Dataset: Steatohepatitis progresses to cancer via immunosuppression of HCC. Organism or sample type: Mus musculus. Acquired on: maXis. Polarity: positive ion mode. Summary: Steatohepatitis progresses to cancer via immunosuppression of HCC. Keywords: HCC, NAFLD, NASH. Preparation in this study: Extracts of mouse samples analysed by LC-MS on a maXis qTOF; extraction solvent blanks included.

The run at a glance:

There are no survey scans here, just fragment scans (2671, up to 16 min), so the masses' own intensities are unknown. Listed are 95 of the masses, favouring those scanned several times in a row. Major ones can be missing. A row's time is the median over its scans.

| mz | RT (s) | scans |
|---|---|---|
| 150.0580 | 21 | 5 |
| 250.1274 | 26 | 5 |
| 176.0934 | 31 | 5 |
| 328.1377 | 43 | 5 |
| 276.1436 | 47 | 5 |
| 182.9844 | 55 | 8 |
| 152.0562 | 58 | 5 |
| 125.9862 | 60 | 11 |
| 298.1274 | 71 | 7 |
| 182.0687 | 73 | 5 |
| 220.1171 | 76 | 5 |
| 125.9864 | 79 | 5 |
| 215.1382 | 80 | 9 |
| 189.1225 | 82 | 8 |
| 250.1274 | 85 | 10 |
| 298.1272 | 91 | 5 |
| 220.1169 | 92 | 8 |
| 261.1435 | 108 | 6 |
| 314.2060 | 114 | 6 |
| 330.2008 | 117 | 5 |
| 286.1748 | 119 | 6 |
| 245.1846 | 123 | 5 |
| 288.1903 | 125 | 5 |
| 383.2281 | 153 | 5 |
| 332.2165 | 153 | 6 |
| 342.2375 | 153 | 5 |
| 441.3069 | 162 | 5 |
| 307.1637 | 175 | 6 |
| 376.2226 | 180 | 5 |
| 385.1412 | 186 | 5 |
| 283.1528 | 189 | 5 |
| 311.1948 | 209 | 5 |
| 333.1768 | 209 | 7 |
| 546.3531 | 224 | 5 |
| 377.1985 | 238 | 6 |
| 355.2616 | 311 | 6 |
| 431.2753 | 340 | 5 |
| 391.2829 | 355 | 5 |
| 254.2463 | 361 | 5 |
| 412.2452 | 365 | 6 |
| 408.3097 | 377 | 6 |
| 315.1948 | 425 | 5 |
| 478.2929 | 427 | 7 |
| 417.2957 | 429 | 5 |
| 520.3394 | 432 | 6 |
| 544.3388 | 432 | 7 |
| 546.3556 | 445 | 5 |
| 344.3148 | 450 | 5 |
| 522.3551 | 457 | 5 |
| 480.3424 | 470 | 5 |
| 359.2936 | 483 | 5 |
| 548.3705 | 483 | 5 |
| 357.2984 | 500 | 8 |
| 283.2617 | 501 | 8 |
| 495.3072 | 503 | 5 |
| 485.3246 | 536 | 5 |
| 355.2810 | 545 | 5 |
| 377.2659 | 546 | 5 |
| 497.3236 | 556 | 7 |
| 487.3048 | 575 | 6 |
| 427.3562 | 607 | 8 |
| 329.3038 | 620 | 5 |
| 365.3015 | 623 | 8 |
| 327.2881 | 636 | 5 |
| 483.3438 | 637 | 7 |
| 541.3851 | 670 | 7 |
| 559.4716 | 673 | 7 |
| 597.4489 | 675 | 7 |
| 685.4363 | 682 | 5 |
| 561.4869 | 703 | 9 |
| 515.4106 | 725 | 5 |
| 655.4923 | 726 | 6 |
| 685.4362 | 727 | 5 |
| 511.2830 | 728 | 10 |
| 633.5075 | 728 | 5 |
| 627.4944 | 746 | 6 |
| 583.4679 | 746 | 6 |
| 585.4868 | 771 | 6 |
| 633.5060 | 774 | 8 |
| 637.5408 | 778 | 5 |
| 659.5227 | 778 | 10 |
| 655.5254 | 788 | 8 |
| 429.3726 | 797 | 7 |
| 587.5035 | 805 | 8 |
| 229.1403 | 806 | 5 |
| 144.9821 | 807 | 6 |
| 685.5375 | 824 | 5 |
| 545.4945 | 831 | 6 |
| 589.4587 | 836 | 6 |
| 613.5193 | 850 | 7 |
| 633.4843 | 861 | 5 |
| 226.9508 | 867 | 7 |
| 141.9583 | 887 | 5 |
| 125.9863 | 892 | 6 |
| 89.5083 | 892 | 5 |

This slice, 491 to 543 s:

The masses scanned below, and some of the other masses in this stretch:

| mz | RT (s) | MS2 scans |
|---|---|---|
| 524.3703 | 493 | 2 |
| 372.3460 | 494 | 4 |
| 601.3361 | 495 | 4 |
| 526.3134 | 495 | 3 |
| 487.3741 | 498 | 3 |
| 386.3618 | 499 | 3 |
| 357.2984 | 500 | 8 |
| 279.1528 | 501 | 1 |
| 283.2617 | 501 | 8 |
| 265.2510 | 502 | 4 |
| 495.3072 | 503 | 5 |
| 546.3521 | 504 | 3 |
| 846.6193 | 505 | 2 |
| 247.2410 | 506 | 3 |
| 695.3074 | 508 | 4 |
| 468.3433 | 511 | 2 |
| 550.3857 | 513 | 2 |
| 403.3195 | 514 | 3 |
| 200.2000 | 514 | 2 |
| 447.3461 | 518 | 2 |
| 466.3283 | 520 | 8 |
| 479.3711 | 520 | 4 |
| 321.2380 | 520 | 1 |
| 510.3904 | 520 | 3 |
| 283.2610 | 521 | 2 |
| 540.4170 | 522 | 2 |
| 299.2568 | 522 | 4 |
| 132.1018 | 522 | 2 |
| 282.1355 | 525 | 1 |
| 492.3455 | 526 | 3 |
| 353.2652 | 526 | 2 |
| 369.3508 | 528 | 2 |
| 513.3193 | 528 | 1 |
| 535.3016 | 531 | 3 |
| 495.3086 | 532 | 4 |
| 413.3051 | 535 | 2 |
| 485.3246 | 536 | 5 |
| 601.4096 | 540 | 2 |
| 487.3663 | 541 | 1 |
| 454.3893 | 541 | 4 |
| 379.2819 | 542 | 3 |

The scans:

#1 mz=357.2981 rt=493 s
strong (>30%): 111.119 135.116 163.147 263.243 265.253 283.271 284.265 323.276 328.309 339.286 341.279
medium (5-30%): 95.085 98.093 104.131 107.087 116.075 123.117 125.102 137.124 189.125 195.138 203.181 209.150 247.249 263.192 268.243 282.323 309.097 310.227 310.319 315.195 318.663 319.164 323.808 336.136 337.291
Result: Tentative composition C21H41O4+. Much of the strong signal is not assigned to this ion.

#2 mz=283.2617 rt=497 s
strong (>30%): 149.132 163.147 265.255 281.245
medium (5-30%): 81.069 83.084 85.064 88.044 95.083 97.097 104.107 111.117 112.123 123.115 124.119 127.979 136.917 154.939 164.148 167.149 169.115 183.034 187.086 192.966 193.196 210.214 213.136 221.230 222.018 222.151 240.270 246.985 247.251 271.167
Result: Composition C18H35O2+; not identified further. Much of the strong signal is not assigned to this ion.

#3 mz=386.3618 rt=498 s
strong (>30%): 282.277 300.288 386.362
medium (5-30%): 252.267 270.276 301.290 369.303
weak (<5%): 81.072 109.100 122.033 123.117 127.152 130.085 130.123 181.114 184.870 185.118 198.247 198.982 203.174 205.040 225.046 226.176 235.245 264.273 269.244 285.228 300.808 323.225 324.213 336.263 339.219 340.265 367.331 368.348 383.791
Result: Tentatively the lipid Cer 23:0;O2 (C23H47NO3, [M+H]+). (p = 0.58).
Peaks:
386.362 C23H48NO3+ precursor
368.348 C23H46NO2+
300.288 C18H38NO2+
282.277 C18H36NO+
270.276 C17H36NO+
269.244 C17H33O2+
252.267 C17H34N+
185.118 C10H17O3+
130.123 C7H16NO+
130.085 C6H12NO2+
123.117 C9H15+
109.100 C8H13+

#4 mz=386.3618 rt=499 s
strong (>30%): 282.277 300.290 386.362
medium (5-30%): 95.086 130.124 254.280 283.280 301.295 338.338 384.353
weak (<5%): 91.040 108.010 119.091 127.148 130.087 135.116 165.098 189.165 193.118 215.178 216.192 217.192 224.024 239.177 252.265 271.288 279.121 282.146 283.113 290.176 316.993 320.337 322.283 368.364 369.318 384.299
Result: Tentative composition C23H48NO3+. (p = 0.60).
Peaks:
386.362 C23H48NO3+ precursor
338.338 C22H44NO+
300.290 C18H38NO2+
282.277 C18H36NO+
130.124 C7H16NO+
130.087 C6H12NO2+
95.086 C7H11+

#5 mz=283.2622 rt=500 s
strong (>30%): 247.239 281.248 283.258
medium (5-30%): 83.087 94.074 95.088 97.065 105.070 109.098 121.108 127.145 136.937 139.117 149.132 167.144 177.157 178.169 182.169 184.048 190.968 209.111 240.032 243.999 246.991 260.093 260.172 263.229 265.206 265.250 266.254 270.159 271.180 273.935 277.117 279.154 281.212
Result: Tentative composition C18H35O2+. Much of the strong signal is not assigned to this ion.

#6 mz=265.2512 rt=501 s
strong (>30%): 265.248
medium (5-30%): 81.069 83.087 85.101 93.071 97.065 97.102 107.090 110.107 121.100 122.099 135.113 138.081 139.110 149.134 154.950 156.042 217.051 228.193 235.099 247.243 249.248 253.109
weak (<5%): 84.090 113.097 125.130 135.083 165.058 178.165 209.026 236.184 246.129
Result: Formula candidates: C18H33O+, score 0.86. Assuming C18H33O+: fragment formulas: 247.243 C18H31+, 139.110 C9H15O+, 125.130 C9H17+, 121.100 C9H13+, 113.097 C7H13O+, 97.102 C7H13+, 97.065 C6H9O+, 93.071 C7H9+, 85.101 C6H13+, 81.069 C6H9+. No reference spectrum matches.

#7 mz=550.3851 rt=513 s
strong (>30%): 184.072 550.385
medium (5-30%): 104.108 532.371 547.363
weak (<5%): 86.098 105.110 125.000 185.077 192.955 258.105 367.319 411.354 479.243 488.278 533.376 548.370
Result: Lipid LPC 20:1 (C28H56NO7P, [M+H]+); chains and positions are not fixed. (p = 0.92).
Peaks:
550.385 C28H57NO7P+ precursor
532.371 C28H55NO6P+
184.072 C5H15NO4P+
125.000 C2H6O4P+
104.108 C5H14NO+
86.098 C5H12N+

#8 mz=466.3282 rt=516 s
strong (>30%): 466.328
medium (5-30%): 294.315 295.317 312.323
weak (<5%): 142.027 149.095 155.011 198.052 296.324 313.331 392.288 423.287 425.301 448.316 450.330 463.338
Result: Likely formula C23H48NO6P ([M+H]+, ion C23H49NO6P+). (p = 0.95). Class: Glycerophospholipids.
Ranked candidates for C23H48NO6P [M+H]+:
0.09 CCCCCCCCC=CCCCCCCCCNCCOP(=O)(O)OCC(O)CO (in silico)
0.91 not listed
Peaks:
466.328 C23H49NO6P+ precursor
448.316 C23H47NO5P+
425.301 C21H46O6P+
423.287 C21H44O6P+
392.288 C20H43NO4P+
312.323 C20H42NO+
294.315 C20H40N+
198.052 C5H13NO5P+
149.095 C10H13O+

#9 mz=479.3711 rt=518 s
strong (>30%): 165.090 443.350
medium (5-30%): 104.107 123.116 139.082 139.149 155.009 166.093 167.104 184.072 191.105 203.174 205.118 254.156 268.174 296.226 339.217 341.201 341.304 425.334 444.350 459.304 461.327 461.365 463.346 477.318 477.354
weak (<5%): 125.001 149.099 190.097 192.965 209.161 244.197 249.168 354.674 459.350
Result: Composition C29H51O5+; not identified further. (p = 0.93).
Peaks:
461.365 C29H49O4+
443.350 C29H47O3+
341.304 C21H41O3+
339.217 C19H31O5+
249.168 C12H25O5+
191.105 C12H15O2+
165.090 C10H13O2+
139.149 C10H19+
123.116 C9H15+

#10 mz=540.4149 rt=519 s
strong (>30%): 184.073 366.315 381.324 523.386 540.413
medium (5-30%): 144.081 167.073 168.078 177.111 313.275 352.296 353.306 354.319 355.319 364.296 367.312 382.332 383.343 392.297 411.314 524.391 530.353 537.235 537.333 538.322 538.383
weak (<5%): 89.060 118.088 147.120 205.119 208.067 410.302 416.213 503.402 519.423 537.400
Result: Mass differences fit NH3 to 523.386. Formula candidates: C33H54N3O3+, score 0.53. Assuming C33H54N3O3+: fragments: 523.386 C33H51N2O3+, 410.302 C27H40NO2+, 392.297 C27H38NO+, 383.343 C26H43N2+, 382.332 C23H44NO3+, 381.324 C26H41N2+, 367.312 C25H39N2+, 366.315 C26H40N+, 355.319 C22H43O3+, 353.306 C22H41O3+, 313.275 C19H37O3+, 144.081 C10H10N+. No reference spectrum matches.

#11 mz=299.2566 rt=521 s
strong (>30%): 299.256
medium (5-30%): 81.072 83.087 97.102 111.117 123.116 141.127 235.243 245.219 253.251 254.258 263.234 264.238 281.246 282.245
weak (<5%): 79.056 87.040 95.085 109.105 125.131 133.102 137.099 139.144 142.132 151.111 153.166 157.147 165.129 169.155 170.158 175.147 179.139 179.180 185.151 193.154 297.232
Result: Composition C18H35O3+; not identified further. (p = 1.00).
Peaks:
299.256 C18H35O3+ precursor
281.246 C18H33O2+
263.234 C18H31O+
253.251 C17H33O+
235.243 C17H31+
179.180 C13H23+
151.111 C10H15O+
141.127 C9H17O+
133.102 C10H13+
125.131 C9H17+
123.116 C9H15+
111.117 C8H15+
97.102 C7H13+
95.085 C7H11+
83.087 C6H11+

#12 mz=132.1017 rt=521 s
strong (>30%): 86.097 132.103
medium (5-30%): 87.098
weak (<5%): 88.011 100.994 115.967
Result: Likely formula C6H13NO2 ([M+H]+, ion C6H14NO2+). (p = 0.98). Class: Carboxylic acids and derivatives.
Ranked candidates for C6H13NO2 [M+H]+:
0.30 Leucine, CC(C)CC(N)C(=O)O
0.70 not listed
Peaks:
132.103 C6H14NO2+ precursor
86.097 C5H12N+

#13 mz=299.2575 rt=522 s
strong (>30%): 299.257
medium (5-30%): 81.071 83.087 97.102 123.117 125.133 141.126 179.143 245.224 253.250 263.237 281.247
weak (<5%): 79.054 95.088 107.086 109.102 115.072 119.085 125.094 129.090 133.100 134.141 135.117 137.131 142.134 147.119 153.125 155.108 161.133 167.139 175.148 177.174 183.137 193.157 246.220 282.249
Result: Composition C18H35O3+; not identified further. (p = 1.00).
Peaks:
299.257 C18H35O3+ precursor
281.247 C18H33O2+
263.237 C18H31O+
253.250 C17H33O+
245.224 C18H29+
183.137 C11H19O2+
161.133 C12H17+
141.126 C9H17O+
137.131 C10H17+
135.117 C10H15+
133.100 C10H13+
129.090 C7H13O2+
125.133 C9H17+
123.117 C9H15+
119.085 C9H11+
109.102 C8H13+
107.086 C8H11+
97.102 C7H13+
81.071 C6H9+
79.054 C6H7+

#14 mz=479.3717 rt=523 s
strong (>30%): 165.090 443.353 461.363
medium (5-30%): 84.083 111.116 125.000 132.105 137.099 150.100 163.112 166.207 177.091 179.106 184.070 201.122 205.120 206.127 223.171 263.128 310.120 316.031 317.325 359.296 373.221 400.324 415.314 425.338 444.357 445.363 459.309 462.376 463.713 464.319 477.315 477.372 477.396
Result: Composition C29H51O5+; not identified further. (p = 0.91).
Peaks:
461.363 C29H49O4+
443.353 C29H47O3+
425.338 C29H45O2+
359.296 C24H39O2+
263.128 C15H19O4+
223.171 C14H23O2+
205.120 C13H17O2+
179.106 C11H15O2+
177.091 C11H13O2+
165.090 C10H13O2+
163.112 C11H15O+
111.116 C8H15+

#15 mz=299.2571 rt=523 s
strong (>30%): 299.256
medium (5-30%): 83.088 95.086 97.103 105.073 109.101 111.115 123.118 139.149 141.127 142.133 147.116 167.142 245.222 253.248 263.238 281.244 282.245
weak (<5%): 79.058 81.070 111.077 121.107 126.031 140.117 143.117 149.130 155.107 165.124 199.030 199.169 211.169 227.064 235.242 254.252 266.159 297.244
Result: Composition C18H35O3+; not identified further. (p = 1.00).
Peaks:
299.256 C18H35O3+ precursor
281.244 C18H33O2+
263.238 C18H31O+
235.242 C17H31+
211.169 C13H23O2+
199.169 C12H23O2+
167.142 C11H19O+
155.107 C9H15O2+
147.116 C11H15+
141.127 C9H17O+
139.149 C10H19+
123.118 C9H15+
111.115 C8H15+
109.101 C8H13+
95.086 C7H11+
81.070 C6H9+

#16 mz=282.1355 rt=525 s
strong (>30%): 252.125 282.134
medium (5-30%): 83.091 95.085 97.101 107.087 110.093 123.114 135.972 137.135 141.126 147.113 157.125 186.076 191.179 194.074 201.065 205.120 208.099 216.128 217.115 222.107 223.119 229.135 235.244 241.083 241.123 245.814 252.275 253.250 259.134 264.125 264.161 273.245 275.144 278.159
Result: Mass differences fit H2O to 264.125, CH2O to 252.125. By mass alone: 107.087 C8H11+, 97.101 C7H13+. Formula candidates: C14H21ClN3O+, score 0.18. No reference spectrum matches.

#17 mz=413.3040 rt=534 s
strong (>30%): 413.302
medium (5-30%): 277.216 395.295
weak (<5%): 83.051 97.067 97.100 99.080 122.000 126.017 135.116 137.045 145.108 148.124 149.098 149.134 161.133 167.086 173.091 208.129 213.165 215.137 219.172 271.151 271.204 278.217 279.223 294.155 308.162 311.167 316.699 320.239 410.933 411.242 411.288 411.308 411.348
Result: Composition C27H41O3+; not identified further. (p = 0.93).
Ranked candidates:
0.07 CC(CCC1OC1(C)C)C1CCC2C3C4OC4C4=CC(=O)CCC4(C)C3CCC12C as [M+H]+
0.06 CC(C)C(=O)CCC(C)C1CCC2C3C4OC4C4=CC(=O)CCC4(C)C3CCC12C as [M+H]+
0.06 CC(CCCC(C)C1CCC2C3C(O)CC4=CC(=O)CCC4(C)C3CCC12C)C(=O)O as [M+H-H2O]+
0.05 CC(CCCC(C)C1CCC2C3CC=C4C=C(O)C=CC4(C)C3CCC12C)C(=O)O as [M+H]+
0.76 not listed
Peaks:
413.302 C27H41O3+ precursor
395.295 C27H39O2+
277.216 C18H29O2+
271.204 C19H27O+
219.172 C15H23O+
213.165 C16H21+
167.086 C13H11+
161.133 C12H17+
135.116 C10H15+
99.080 C6H11O+
97.100 C7H13+

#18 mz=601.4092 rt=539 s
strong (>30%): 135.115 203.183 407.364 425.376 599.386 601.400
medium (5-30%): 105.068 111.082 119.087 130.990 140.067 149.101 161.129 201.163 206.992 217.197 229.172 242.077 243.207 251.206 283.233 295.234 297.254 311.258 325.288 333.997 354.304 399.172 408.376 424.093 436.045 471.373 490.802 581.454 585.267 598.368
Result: Mass differences fit C6H8O6 to 425.376. No confident formula. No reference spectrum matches.

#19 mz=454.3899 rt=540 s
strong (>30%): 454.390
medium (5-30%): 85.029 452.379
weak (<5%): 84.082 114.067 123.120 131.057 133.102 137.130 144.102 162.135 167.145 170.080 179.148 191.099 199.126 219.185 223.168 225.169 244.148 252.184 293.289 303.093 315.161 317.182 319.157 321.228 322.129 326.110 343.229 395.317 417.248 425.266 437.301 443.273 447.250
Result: acylcarnitine; CAR 20:1; C27H51NO4; [M+H]+. The chain is known only by its carbons and double bonds.
Peaks:
454.390 C27H52NO4+ precursor
395.317 C24H43O4+
223.168 C14H23O2+
170.080 C8H12NO3+
144.102 C7H14NO2+
133.102 C10H13+
85.029 C4H5O2+
84.082 C5H10N+

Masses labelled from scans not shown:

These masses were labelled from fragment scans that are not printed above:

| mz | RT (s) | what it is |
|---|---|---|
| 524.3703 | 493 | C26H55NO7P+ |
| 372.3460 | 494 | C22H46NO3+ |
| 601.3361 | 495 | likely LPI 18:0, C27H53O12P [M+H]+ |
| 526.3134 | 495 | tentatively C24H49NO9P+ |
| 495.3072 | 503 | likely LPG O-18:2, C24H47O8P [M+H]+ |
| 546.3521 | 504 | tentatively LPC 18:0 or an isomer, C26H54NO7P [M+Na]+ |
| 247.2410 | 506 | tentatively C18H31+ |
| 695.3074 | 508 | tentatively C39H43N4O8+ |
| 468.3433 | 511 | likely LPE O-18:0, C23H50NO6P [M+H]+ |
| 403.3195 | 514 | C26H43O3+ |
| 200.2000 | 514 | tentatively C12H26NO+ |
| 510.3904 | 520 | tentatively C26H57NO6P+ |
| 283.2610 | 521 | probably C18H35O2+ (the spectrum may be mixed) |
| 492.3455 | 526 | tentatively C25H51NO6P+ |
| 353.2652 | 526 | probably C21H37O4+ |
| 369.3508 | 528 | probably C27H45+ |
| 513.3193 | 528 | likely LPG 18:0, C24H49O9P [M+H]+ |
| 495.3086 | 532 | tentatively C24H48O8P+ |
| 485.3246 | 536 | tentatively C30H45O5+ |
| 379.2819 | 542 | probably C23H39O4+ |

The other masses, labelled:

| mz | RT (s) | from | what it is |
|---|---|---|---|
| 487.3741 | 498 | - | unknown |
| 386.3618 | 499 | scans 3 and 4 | tentatively Cer 23:0;O2, C23H47NO3 [M+H]+ |
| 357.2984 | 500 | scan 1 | tentatively C21H41O4+ (the spectrum may be mixed) |
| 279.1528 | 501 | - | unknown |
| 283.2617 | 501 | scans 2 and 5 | probably C18H35O2+ (the spectrum may be mixed) |
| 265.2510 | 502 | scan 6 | unknown |
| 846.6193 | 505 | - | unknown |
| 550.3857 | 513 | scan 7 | LPC 20:1, C28H56NO7P [M+H]+ |
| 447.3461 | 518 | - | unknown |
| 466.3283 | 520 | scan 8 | probably C23H48NO6P [M+H]+ |
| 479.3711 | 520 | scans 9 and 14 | C29H51O5+ |
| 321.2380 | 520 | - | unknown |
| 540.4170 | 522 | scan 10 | unknown |
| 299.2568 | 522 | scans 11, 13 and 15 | C18H35O3+ |
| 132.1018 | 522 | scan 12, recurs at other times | probably C6H13NO2 [M+H]+ (perhaps background, or a peak's tail) |
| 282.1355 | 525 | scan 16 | unknown |
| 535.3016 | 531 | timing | probably [M+Na]+ of the molecule that gives 513.3193 (likely LPG 18:0) |
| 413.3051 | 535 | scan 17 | C27H41O3+ |
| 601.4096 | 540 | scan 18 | unknown |
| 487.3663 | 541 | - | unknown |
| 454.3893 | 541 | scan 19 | CAR 20:1, C27H51NO4 [M+H]+ |

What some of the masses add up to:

- At 528 s, 2 masses probably come from one molecule, likely LPG 18:0 (C24H49O9P): 513.3193 [M+H]+ and 535.3016 [M+Na]+.